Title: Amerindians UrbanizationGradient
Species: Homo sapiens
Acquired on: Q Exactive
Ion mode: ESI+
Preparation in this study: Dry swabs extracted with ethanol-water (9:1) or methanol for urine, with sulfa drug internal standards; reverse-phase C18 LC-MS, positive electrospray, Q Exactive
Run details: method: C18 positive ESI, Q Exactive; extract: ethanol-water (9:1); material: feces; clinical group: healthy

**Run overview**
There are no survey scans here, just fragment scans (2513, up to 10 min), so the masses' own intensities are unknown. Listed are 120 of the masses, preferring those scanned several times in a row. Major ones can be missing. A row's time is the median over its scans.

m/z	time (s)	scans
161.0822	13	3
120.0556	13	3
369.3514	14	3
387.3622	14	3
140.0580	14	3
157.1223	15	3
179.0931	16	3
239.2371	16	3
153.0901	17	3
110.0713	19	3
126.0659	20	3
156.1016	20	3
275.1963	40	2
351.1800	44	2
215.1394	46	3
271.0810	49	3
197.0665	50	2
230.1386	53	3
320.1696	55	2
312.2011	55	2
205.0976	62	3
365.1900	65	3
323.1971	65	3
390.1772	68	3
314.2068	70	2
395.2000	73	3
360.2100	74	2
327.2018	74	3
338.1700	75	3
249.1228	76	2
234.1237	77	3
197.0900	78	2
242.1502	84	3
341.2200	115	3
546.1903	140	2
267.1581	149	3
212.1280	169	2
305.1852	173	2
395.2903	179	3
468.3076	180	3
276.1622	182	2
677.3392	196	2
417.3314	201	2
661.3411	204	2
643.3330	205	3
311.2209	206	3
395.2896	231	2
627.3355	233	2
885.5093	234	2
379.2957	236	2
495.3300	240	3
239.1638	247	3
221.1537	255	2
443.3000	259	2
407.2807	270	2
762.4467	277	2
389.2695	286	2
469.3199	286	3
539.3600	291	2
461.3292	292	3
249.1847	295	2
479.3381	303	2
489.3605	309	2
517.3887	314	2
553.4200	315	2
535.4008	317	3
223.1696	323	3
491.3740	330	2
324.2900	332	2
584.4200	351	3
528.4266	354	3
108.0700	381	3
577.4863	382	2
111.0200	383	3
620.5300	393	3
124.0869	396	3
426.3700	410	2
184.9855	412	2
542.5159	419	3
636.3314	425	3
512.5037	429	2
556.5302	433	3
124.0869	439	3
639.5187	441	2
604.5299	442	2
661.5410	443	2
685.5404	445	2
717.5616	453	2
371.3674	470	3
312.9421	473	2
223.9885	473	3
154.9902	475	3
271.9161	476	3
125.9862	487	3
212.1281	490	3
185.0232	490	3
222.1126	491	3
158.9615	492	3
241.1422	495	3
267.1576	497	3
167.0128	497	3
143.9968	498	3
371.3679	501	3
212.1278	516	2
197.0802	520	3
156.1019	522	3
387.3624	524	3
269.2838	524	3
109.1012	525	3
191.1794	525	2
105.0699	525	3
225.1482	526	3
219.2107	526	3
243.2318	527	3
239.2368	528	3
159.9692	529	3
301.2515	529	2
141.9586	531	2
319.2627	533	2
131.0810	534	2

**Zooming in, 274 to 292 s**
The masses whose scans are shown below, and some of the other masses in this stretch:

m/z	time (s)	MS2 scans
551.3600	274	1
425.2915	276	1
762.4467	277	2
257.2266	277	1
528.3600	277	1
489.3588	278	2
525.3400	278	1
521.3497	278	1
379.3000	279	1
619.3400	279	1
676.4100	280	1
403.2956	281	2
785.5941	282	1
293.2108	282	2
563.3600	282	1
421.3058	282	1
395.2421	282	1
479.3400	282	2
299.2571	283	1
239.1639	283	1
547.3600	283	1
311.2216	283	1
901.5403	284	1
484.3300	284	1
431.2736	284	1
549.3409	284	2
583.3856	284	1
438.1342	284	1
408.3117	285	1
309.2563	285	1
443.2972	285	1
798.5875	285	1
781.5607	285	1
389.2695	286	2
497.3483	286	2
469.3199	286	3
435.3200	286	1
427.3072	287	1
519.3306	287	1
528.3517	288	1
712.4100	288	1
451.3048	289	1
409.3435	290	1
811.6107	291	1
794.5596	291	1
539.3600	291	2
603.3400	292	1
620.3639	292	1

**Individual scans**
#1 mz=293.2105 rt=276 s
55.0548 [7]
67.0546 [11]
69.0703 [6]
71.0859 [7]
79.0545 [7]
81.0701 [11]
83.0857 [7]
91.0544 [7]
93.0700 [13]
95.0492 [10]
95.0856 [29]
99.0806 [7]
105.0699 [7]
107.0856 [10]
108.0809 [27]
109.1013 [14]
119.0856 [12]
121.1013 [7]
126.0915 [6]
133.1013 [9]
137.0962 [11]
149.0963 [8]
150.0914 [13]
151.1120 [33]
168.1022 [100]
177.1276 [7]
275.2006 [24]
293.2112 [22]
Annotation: Ion formula C18H29O3+; adduct and structure open. (p = 0.97).
Peak assignments: 55.0548: C4H7+; 67.0546: C5H7+; 69.0703: C5H9+; 71.0859: C5H11+; 79.0545: C6H7+; 81.0701: C6H9+; 83.0857: C6H11+; 91.0544: C7H7+; 93.0700: C7H9+; 95.0492: C6H7O+; 95.0856: C7H11+; 99.0806: C6H11O+; 105.0699: C8H9+; 107.0856: C8H11+; 109.1013: C8H13+; 119.0856: C9H11+; 137.0962: C9H13O+; 149.0963: C10H13O+; 151.1120: C10H15O+; 177.1276: C12H17O+; 275.2006: C18H27O2+; 293.2112: C18H29O3+ (precursor)

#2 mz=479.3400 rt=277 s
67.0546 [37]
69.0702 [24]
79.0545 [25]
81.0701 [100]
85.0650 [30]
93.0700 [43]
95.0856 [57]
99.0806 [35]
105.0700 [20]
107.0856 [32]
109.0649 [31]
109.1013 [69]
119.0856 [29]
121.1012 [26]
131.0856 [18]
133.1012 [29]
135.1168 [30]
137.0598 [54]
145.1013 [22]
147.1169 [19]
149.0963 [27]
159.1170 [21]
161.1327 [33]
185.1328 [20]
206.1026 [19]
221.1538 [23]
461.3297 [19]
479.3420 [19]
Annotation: Likely formula C28H46O6 ([M+H]+, ion C28H47O6+). (p = 0.83).
Peak assignments: 67.0546: C5H7+; 69.0702: C5H9+; 79.0545: C6H7+; 81.0701: C6H9+; 85.0650: C5H9O+; 93.0700: C7H9+; 95.0856: C7H11+; 99.0806: C6H11O+; 105.0700: C8H9+; 107.0856: C8H11+; 109.0649: C7H9O+; 109.1013: C8H13+; 119.0856: C9H11+; 131.0856: C10H11+; 135.1168: C10H15+; 137.0598: C8H9O2+; 145.1013: C11H13+; 147.1169: C11H15+; 149.0963: C10H13O+; 159.1170: C12H15+; 161.1327: C12H17+; 185.1328: C14H17+; 221.1538: C14H21O2+; 479.3420: C28H47O6+ (precursor)

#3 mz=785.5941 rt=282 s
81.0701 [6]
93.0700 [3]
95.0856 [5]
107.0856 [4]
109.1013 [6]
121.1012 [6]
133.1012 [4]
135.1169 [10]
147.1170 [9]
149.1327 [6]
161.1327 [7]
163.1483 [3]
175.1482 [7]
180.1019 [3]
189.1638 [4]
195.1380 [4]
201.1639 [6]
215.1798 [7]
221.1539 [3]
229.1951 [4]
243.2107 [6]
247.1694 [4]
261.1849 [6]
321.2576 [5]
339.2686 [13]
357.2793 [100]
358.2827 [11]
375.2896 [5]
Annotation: Ion formula C48H81O8+; adduct and structure open. (p = 1.00). Class: Steroids and steroid derivatives.
Peak assignments: 81.0701: C6H9+; 95.0856: C7H11+; 109.1013: C8H13+; 135.1169: C10H15+; 147.1170: C11H15+; 149.1327: C11H17+; 161.1327: C12H17+; 175.1482: C13H19+; 195.1380: C12H19O2+; 201.1639: C15H21+; 215.1798: C16H23+; 229.1951: C17H25+; 243.2107: C18H27+; 247.1694: C16H23O2+; 261.1849: C17H25O2+; 321.2576: C24H33+; 339.2686: C24H35O+; 357.2793: C24H37O2+; 375.2896: C24H39O3+

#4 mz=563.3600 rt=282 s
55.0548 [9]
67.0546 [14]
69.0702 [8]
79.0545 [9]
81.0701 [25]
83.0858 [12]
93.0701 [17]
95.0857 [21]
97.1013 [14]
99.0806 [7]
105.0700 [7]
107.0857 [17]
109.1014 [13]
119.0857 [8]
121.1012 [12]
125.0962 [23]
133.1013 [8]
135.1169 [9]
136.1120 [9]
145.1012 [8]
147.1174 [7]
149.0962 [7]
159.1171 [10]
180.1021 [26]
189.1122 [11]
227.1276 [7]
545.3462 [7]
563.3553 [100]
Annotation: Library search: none. Tentative formulas, best first: C33H47N4O4+, score 0.11. Low-mass fragments fit 159.1171 C12H15+, 147.1174 C11H15+, 145.1012 C11H13+, 136.1120 C9H14N+, 135.1169 C10H15+, 119.0857 C9H11+, 109.1014 C8H13+, 107.0857 C8H11+, 105.0700 C8H9+, 97.1013 C7H13+, 95.0857 C7H11+, 93.0701 C7H9+, 83.0858 C6H11+, 81.0701 C6H9+, 79.0545 C6H7+, 69.0702 C5H9+, 67.0546 C5H7+, 55.0548 C4H7+.

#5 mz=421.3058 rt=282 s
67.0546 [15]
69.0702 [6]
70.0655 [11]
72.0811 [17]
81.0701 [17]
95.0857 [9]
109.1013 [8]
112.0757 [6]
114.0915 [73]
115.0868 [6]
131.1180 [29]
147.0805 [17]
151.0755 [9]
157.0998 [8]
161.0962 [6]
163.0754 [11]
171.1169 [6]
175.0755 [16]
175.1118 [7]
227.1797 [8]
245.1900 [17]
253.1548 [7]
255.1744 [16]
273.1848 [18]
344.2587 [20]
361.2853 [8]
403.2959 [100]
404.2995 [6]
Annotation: Likely formula C24H40N2O4 ([M+H]+, ion C24H41N2O4+). (p = 0.83).
Peak assignments: 67.0546: C5H7+; 69.0702: C5H9+; 70.0655: C4H8N+; 72.0811: C4H10N+; 81.0701: C6H9+; 95.0857: C7H11+; 109.1013: C8H13+; 112.0757: C6H10NO+; 114.0915: C6H12NO+; 115.0868: C5H11N2O+; 131.1180: C6H15N2O+; 147.0805: C10H11O+; 151.0755: C9H11O2+; 161.0962: C11H13O+; 163.0754: C10H11O2+; 171.1169: C13H15+; 175.0755: C11H11O2+; 175.1118: C12H15O+; 227.1797: C17H23+; 245.1900: C17H25O+; 253.1548: C13H21N2O3+; 273.1848: C18H25O2+; 344.2587: C22H34NO2+; 361.2853: C22H37N2O2+; 403.2959: C24H39N2O3+

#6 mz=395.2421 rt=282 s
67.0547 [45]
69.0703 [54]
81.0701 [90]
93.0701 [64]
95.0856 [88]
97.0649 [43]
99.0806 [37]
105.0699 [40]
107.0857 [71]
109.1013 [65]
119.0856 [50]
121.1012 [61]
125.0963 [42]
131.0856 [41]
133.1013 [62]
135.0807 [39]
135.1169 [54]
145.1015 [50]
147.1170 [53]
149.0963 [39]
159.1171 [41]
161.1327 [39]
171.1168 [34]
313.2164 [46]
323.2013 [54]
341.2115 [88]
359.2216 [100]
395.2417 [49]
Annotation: Likely formula C20H36O6 ([M+Na]+, ion C20H36NaO6+). This scan alone may not settle the call. (p = 0.71).
Peak assignments: 67.0547: C5H7+; 69.0703: C5H9+; 81.0701: C6H9+; 93.0701: C7H9+; 95.0856: C7H11+; 97.0649: C6H9O+; 99.0806: C6H11O+; 105.0699: C8H9+; 107.0857: C8H11+; 109.1013: C8H13+; 119.0856: C9H11+; 125.0963: C8H13O+; 131.0856: C10H11+; 135.0807: C9H11O+; 135.1169: C10H15+; 145.1015: C11H13+; 147.1170: C11H15+; 149.0963: C10H13O+; 159.1171: C12H15+; 161.1327: C12H17+; 171.1168: C13H15+; 395.2417: C20H36NaO6+ (precursor)

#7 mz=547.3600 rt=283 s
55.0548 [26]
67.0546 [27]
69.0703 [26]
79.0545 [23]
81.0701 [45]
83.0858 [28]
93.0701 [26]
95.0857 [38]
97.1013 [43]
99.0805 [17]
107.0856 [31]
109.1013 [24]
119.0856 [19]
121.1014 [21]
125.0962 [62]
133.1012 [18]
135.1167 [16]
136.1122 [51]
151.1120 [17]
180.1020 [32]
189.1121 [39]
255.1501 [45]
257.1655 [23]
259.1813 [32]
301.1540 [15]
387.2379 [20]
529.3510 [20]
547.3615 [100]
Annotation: Ion formula probably C30H52NaO7+. This ion alone may not settle the call. (p = 0.56).
Peak assignments: 55.0548: C4H7+; 67.0546: C5H7+; 69.0703: C5H9+; 79.0545: C6H7+; 81.0701: C6H9+; 83.0858: C6H11+; 93.0701: C7H9+; 95.0857: C7H11+; 97.1013: C7H13+; 99.0805: C6H11O+; 107.0856: C8H11+; 109.1013: C8H13+; 119.0856: C9H11+; 125.0962: C8H13O+; 135.1167: C10H15+; 151.1120: C10H15O+; 189.1121: C9H17O4+; 529.3510: C30H50NaO6+; 547.3615: C30H52NaO7+ (precursor)

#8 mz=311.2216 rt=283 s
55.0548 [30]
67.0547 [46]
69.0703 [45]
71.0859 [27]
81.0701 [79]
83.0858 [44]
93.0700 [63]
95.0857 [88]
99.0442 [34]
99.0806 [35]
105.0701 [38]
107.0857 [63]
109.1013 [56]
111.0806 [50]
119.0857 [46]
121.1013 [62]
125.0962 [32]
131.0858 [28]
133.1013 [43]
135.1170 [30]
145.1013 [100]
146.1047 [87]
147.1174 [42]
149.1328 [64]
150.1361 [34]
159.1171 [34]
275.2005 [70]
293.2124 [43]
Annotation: Ion formula C18H31O4+; adduct and structure open. (p = 1.00).
Peak assignments: 55.0548: C4H7+; 67.0547: C5H7+; 69.0703: C5H9+; 71.0859: C5H11+; 81.0701: C6H9+; 83.0858: C6H11+; 93.0700: C7H9+; 95.0857: C7H11+; 99.0442: C5H7O2+; 99.0806: C6H11O+; 105.0701: C8H9+; 107.0857: C8H11+; 109.1013: C8H13+; 111.0806: C7H11O+; 119.0857: C9H11+; 125.0962: C8H13O+; 131.0858: C10H11+; 135.1170: C10H15+; 145.1013: C11H13+; 147.1174: C11H15+; 149.1328: C11H17+; 159.1171: C12H15+; 275.2005: C18H27O2+; 293.2124: C18H29O3+

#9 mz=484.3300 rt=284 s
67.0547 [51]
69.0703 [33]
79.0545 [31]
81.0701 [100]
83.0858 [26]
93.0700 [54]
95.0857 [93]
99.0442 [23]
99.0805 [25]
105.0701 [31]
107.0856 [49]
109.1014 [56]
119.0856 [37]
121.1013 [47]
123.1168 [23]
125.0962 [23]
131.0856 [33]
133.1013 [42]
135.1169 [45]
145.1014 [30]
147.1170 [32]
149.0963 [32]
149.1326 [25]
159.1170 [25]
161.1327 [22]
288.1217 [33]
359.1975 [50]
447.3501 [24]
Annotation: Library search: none. Formula: undetermined. Low-mass fragments fit 161.1327 C12H17+, 159.1170 C12H15+, 149.1326 C11H17+, 147.1170 C11H15+, 145.1014 C11H13+, 135.1169 C10H15+, 131.0856 C10H11+, 123.1168 C9H15+, 119.0856 C9H11+, 109.1014 C8H13+, 107.0856 C8H11+, 105.0701 C8H9+, 95.0857 C7H11+, 93.0700 C7H9+, 83.0858 C6H11+, 81.0701 C6H9+, 79.0545 C6H7+, 69.0703 C5H9+, 67.0547 C5H7+.

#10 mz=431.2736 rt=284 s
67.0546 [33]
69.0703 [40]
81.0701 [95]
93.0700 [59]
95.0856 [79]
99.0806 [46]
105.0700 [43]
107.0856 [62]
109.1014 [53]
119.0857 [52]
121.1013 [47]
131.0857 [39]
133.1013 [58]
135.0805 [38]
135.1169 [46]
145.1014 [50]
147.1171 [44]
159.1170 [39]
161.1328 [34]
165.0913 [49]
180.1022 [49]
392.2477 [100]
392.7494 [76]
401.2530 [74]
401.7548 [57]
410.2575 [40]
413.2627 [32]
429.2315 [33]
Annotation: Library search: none. Tentative formulas, best first: C25H39N2O2S+, score 0.22. Neutral losses: H2O to 413.2627. Low-mass fragments fit 161.1328 C12H17+, 159.1170 C12H15+, 147.1171 C11H15+, 145.1014 C11H13+, 135.1169 C10H15+, 131.0857 C10H11+, 119.0857 C9H11+, 109.1014 C8H13+, 107.0856 C8H11+, 105.0700 C8H9+, 95.0856 C7H11+, 93.0700 C7H9+, 81.0701 C6H9+, 69.0703 C5H9+, 67.0546 C5H7+.

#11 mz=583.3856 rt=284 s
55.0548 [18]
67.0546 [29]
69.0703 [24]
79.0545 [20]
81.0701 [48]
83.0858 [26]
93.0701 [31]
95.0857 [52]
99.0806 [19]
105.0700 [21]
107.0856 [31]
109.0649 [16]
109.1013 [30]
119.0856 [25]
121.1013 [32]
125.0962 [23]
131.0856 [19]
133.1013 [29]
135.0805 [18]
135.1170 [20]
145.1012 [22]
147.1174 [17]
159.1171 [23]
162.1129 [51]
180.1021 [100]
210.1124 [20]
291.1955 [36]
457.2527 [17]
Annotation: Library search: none. Formula: undetermined. Low-mass fragments fit 162.1129 C7H16NO3+, 159.1171 C12H15+, 147.1174 C11H15+, 145.1012 C11H13+, 135.1170 C10H15+, 131.0856 C10H11+, 119.0856 C9H11+, 109.1013 C8H13+, 107.0856 C8H11+, 105.0700 C8H9+, 95.0857 C7H11+, 93.0701 C7H9+, 83.0858 C6H11+, 81.0701 C6H9+, 79.0545 C6H7+, 69.0703 C5H9+, 67.0546 C5H7+, 55.0548 C4H7+.

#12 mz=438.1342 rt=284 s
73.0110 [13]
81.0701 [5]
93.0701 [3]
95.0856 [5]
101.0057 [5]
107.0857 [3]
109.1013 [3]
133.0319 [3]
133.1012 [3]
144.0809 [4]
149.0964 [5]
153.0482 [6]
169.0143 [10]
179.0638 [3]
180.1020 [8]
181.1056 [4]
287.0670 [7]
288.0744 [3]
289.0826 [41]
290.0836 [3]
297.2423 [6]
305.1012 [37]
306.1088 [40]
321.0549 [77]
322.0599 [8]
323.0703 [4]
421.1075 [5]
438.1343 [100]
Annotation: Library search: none. Tentative formulas, best first: C19H24N3O7S+, score 0.50. Low-mass fragments fit 144.0809 C10H10N+, 95.0856 C7H11+, 81.0701 C6H9+.

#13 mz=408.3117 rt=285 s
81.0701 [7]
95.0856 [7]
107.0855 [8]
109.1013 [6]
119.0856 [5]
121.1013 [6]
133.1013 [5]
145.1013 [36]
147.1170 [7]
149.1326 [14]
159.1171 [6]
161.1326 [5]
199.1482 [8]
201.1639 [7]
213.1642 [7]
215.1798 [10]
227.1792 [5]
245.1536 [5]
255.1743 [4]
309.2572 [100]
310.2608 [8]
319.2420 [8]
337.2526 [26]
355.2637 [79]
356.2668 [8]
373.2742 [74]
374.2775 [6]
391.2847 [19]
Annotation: Level 3: C24H38O4 | [M+NH4]+ | 12-Ketolithocholic acid or isomer | CC(CCC(=O)O)C1CCC2C3CCC4CC(O)CCC4(C)C3CC(=O)C12C. Class: Steroids and steroid derivatives.
Peak assignments: 81.0701: C6H9+; 95.0856: C7H11+; 107.0855: C8H11+; 109.1013: C8H13+; 119.0856: C9H11+; 145.1013: C11H13+; 147.1170: C11H15+; 149.1326: C11H17+; 159.1171: C12H15+; 161.1326: C12H17+; 199.1482: C15H19+; 201.1639: C15H21+; 213.1642: C16H21+; 215.1798: C16H23+; 309.2572: C23H33+; 337.2526: C24H33O+; 355.2637: C24H35O2+; 373.2742: C24H37O3+; 391.2847: C24H39O4+

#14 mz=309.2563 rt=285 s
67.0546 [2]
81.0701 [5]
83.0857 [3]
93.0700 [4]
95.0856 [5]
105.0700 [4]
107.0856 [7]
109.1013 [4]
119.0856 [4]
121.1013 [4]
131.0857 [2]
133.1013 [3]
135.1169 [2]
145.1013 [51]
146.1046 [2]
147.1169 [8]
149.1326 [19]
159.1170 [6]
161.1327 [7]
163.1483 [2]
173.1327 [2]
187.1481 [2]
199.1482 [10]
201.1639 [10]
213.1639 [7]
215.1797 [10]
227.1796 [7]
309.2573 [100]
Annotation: Ion formula C23H33+; adduct and structure open. Possibly formed in the source. (p = 0.95).
Peak assignments: 67.0546: C5H7+; 81.0701: C6H9+; 83.0857: C6H11+; 93.0700: C7H9+; 95.0856: C7H11+; 105.0700: C8H9+; 107.0856: C8H11+; 109.1013: C8H13+; 119.0856: C9H11+; 131.0857: C10H11+; 135.1169: C10H15+; 145.1013: C11H13+; 147.1169: C11H15+; 149.1326: C11H17+; 159.1170: C12H15+; 161.1327: C12H17+; 163.1483: C12H19+; 173.1327: C13H17+; 199.1482: C15H19+; 201.1639: C15H21+; 213.1639: C16H21+; 215.1797: C16H23+; 227.1796: C17H23+; 309.2573: C23H33+ (precursor)

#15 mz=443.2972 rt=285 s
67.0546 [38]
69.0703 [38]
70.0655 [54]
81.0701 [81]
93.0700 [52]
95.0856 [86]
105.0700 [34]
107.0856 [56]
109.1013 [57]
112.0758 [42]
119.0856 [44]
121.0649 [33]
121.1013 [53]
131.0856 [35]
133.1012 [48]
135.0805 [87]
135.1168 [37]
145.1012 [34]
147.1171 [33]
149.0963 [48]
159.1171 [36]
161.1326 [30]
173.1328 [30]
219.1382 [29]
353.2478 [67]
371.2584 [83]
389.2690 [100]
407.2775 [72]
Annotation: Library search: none. Formula: undetermined. Neutral losses: 2 H2O to 407.2775. Low-mass fragments fit 173.1328 C13H17+, 161.1326 C12H17+, 159.1171 C12H15+, 147.1171 C11H15+, 145.1012 C11H13+, 135.1168 C10H15+, 131.0856 C10H11+, 119.0856 C9H11+, 109.1013 C8H13+, 107.0856 C8H11+, 105.0700 C8H9+, 95.0856 C7H11+, 93.0700 C7H9+, 81.0701 C6H9+, 70.0655 C4H8N+, 69.0703 C5H9+, 67.0546 C5H7+. Possible markers: 70.0655 (proline immonium).

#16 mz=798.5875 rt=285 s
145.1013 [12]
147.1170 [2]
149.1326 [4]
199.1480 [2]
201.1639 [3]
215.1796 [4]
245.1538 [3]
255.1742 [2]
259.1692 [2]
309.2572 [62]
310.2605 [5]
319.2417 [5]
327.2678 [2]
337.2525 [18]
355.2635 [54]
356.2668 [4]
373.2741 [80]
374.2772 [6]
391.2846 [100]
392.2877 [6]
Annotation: Elutes with scan 13, and together they fit one molecule, C24H38O4, as [M+NH4]+ there and [2M+NH4]+ here. [2M+NH4]+ of C24H38O4; probably 12-Ketolithocholic acid, CC(CCC(=O)O)C1CCC2C3CCC4CC(O)CCC4(C)C3CC(=O)C12C or a near isomer. (p = 0.78). Class: Steroids and steroid derivatives. This ion alone may not settle the call.
Peak assignments: 145.1013: C11H13+; 149.1326: C11H17+; 215.1796: C16H23+; 309.2572: C23H33+; 319.2417: C24H31+; 337.2525: C24H33O+; 355.2635: C24H35O2+; 373.2741: C24H37O3+; 391.2846: C24H39O4+

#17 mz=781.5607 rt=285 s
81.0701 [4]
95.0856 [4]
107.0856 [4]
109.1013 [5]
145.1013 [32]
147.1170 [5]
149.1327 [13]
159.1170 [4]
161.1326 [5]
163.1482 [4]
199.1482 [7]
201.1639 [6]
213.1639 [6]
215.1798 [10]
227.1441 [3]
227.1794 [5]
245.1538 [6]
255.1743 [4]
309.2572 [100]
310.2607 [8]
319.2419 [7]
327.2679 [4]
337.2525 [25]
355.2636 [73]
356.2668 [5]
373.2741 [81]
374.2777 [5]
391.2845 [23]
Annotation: Appears at about the same time as scan 16, and the two masses fit one molecule, C24H38O4, as [2M+NH4]+ there and [2M+H]+ here. The ion is then C48H77O8+.
Peak assignments: 107.0856: C8H11+; 109.1013: C8H13+; 145.1013: C11H13+; 147.1170: C11H15+; 149.1327: C11H17+; 159.1170: C12H15+; 161.1326: C12H17+; 199.1482: C15H19+; 201.1639: C15H21+; 213.1639: C16H21+; 215.1798: C16H23+; 227.1794: C17H23+; 245.1538: C16H21O2+; 255.1743: C18H23O+; 309.2572: C23H33+; 319.2419: C24H31+; 327.2679: C23H35O+; 337.2525: C24H33O+; 355.2636: C24H35O2+; 373.2741: C24H37O3+; 391.2845: C24H39O4+

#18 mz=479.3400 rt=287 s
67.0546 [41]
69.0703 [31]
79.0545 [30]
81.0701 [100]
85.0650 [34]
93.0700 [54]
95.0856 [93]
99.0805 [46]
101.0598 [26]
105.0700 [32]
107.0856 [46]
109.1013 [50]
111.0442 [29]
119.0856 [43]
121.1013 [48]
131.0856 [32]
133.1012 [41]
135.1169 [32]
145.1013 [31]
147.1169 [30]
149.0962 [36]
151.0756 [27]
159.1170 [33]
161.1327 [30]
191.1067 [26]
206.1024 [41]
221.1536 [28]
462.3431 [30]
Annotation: Likely formula C28H46O6 ([M+H]+, ion C28H47O6+). (p = 0.82).
Peak assignments: 67.0546: C5H7+; 69.0703: C5H9+; 79.0545: C6H7+; 81.0701: C6H9+; 85.0650: C5H9O+; 93.0700: C7H9+; 95.0856: C7H11+; 99.0805: C6H11O+; 101.0598: C5H9O2+; 105.0700: C8H9+; 107.0856: C8H11+; 109.1013: C8H13+; 111.0442: C6H7O2+; 119.0856: C9H11+; 131.0856: C10H11+; 135.1169: C10H15+; 145.1013: C11H13+; 147.1169: C11H15+; 149.0962: C10H13O+; 151.0756: C9H11O2+; 159.1170: C12H15+; 161.1327: C12H17+; 191.1067: C12H15O2+; 221.1536: C14H21O2+

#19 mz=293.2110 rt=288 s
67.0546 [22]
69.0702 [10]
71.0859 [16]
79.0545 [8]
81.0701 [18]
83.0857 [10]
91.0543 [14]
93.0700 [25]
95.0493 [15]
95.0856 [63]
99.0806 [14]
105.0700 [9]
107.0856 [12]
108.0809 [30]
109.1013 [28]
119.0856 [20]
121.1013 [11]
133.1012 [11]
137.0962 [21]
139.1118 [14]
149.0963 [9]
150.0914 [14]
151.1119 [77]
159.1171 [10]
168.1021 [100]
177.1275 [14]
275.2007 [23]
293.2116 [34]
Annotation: Ion formula C18H29O3+; adduct and structure open. (p = 1.00).
Peak assignments: 67.0546: C5H7+; 69.0702: C5H9+; 71.0859: C5H11+; 79.0545: C6H7+; 81.0701: C6H9+; 83.0857: C6H11+; 91.0543: C7H7+; 93.0700: C7H9+; 95.0493: C6H7O+; 95.0856: C7H11+; 99.0806: C6H11O+; 105.0700: C8H9+; 107.0856: C8H11+; 109.1013: C8H13+; 119.0856: C9H11+; 137.0962: C9H13O+; 139.1118: C9H15O+; 149.0963: C10H13O+; 151.1119: C10H15O+; 159.1171: C12H15+; 177.1275: C12H17O+; 275.2007: C18H27O2+; 293.2116: C18H29O3+ (precursor)

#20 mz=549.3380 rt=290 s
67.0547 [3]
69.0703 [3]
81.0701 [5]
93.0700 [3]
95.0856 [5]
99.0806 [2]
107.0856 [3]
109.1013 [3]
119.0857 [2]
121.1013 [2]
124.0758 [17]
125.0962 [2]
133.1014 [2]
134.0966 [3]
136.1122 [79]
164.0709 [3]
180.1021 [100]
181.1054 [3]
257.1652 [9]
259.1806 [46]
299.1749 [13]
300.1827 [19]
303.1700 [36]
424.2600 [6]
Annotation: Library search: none. Formula: undetermined. Low-mass fragments fit 136.1122 C9H14N+, 81.0701 C6H9+.

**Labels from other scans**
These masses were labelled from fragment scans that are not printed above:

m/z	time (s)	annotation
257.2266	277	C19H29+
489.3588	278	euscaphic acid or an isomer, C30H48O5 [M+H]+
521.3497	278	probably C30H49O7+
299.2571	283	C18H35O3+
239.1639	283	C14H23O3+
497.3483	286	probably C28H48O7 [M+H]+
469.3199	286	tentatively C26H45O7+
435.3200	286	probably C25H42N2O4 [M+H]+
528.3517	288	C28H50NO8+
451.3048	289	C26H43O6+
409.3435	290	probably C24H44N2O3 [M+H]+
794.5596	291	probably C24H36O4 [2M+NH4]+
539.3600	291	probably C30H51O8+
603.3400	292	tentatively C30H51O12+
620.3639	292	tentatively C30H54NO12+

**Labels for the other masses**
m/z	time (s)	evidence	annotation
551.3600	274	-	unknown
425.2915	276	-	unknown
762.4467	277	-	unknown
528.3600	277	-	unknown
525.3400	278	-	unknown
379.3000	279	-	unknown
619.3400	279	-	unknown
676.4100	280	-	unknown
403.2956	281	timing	probably [M+H-H2O]+ of the molecule that gives 421.3058 (C24H40N2O4)
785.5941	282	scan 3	C48H81O8+
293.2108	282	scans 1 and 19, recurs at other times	C18H29O3+ (perhaps background, or a peak's tail)
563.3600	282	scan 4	unknown
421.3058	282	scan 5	probably C24H40N2O4 [M+H]+
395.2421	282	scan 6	probably C20H36O6 [M+Na]+
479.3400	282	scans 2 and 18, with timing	probably [M+H-H2O]+ of the molecule that gives 497.3483 (C28H48O7)
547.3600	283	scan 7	tentatively C30H52NaO7+
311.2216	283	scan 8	C18H31O4+
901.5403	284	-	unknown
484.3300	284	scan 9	unknown
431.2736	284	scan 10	unknown
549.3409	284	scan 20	unknown
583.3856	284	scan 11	unknown
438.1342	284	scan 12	unknown
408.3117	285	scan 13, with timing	probably [M+NH4]+ of the molecule that gives 798.5875 (likely 12-Ketolithocholic acid or an isomer)
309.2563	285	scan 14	probably C23H33+
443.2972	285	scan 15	unknown
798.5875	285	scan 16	likely 12-Ketolithocholic acid or an isomer, C24H38O4 [2M+NH4]+
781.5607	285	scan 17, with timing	probably [2M+H]+ of the molecule that gives 798.5875 (likely 12-Ketolithocholic acid or an isomer)
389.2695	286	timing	probably [M+H]+ of the molecule that gives 794.5596 (C24H36O4)
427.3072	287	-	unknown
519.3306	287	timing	probably [M+Na]+ of the molecule that gives 497.3483 (C28H48O7)
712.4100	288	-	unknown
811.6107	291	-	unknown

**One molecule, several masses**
- At 282 s, 2 masses probably come from one molecule, C24H40N2O4: 421.3058 [M+H]+ and 403.2956 [M+H-H2O]+.
- At 285 s, 3 masses probably come from one molecule, likely 12-Ketolithocholic acid or an isomer (C24H38O4): 798.5875 [2M+NH4]+, 408.3117 [M+NH4]+ and 781.5607 [2M+H]+.
- At 286 s, 3 masses probably come from one molecule, C28H48O7: 497.3483 [M+H]+, 519.3306 [M+Na]+ and 479.3400 [M+H-H2O]+.
- At 291 s, 2 masses probably come from one molecule, C24H36O4: 794.5596 [2M+NH4]+ and 389.2695 [M+H]+.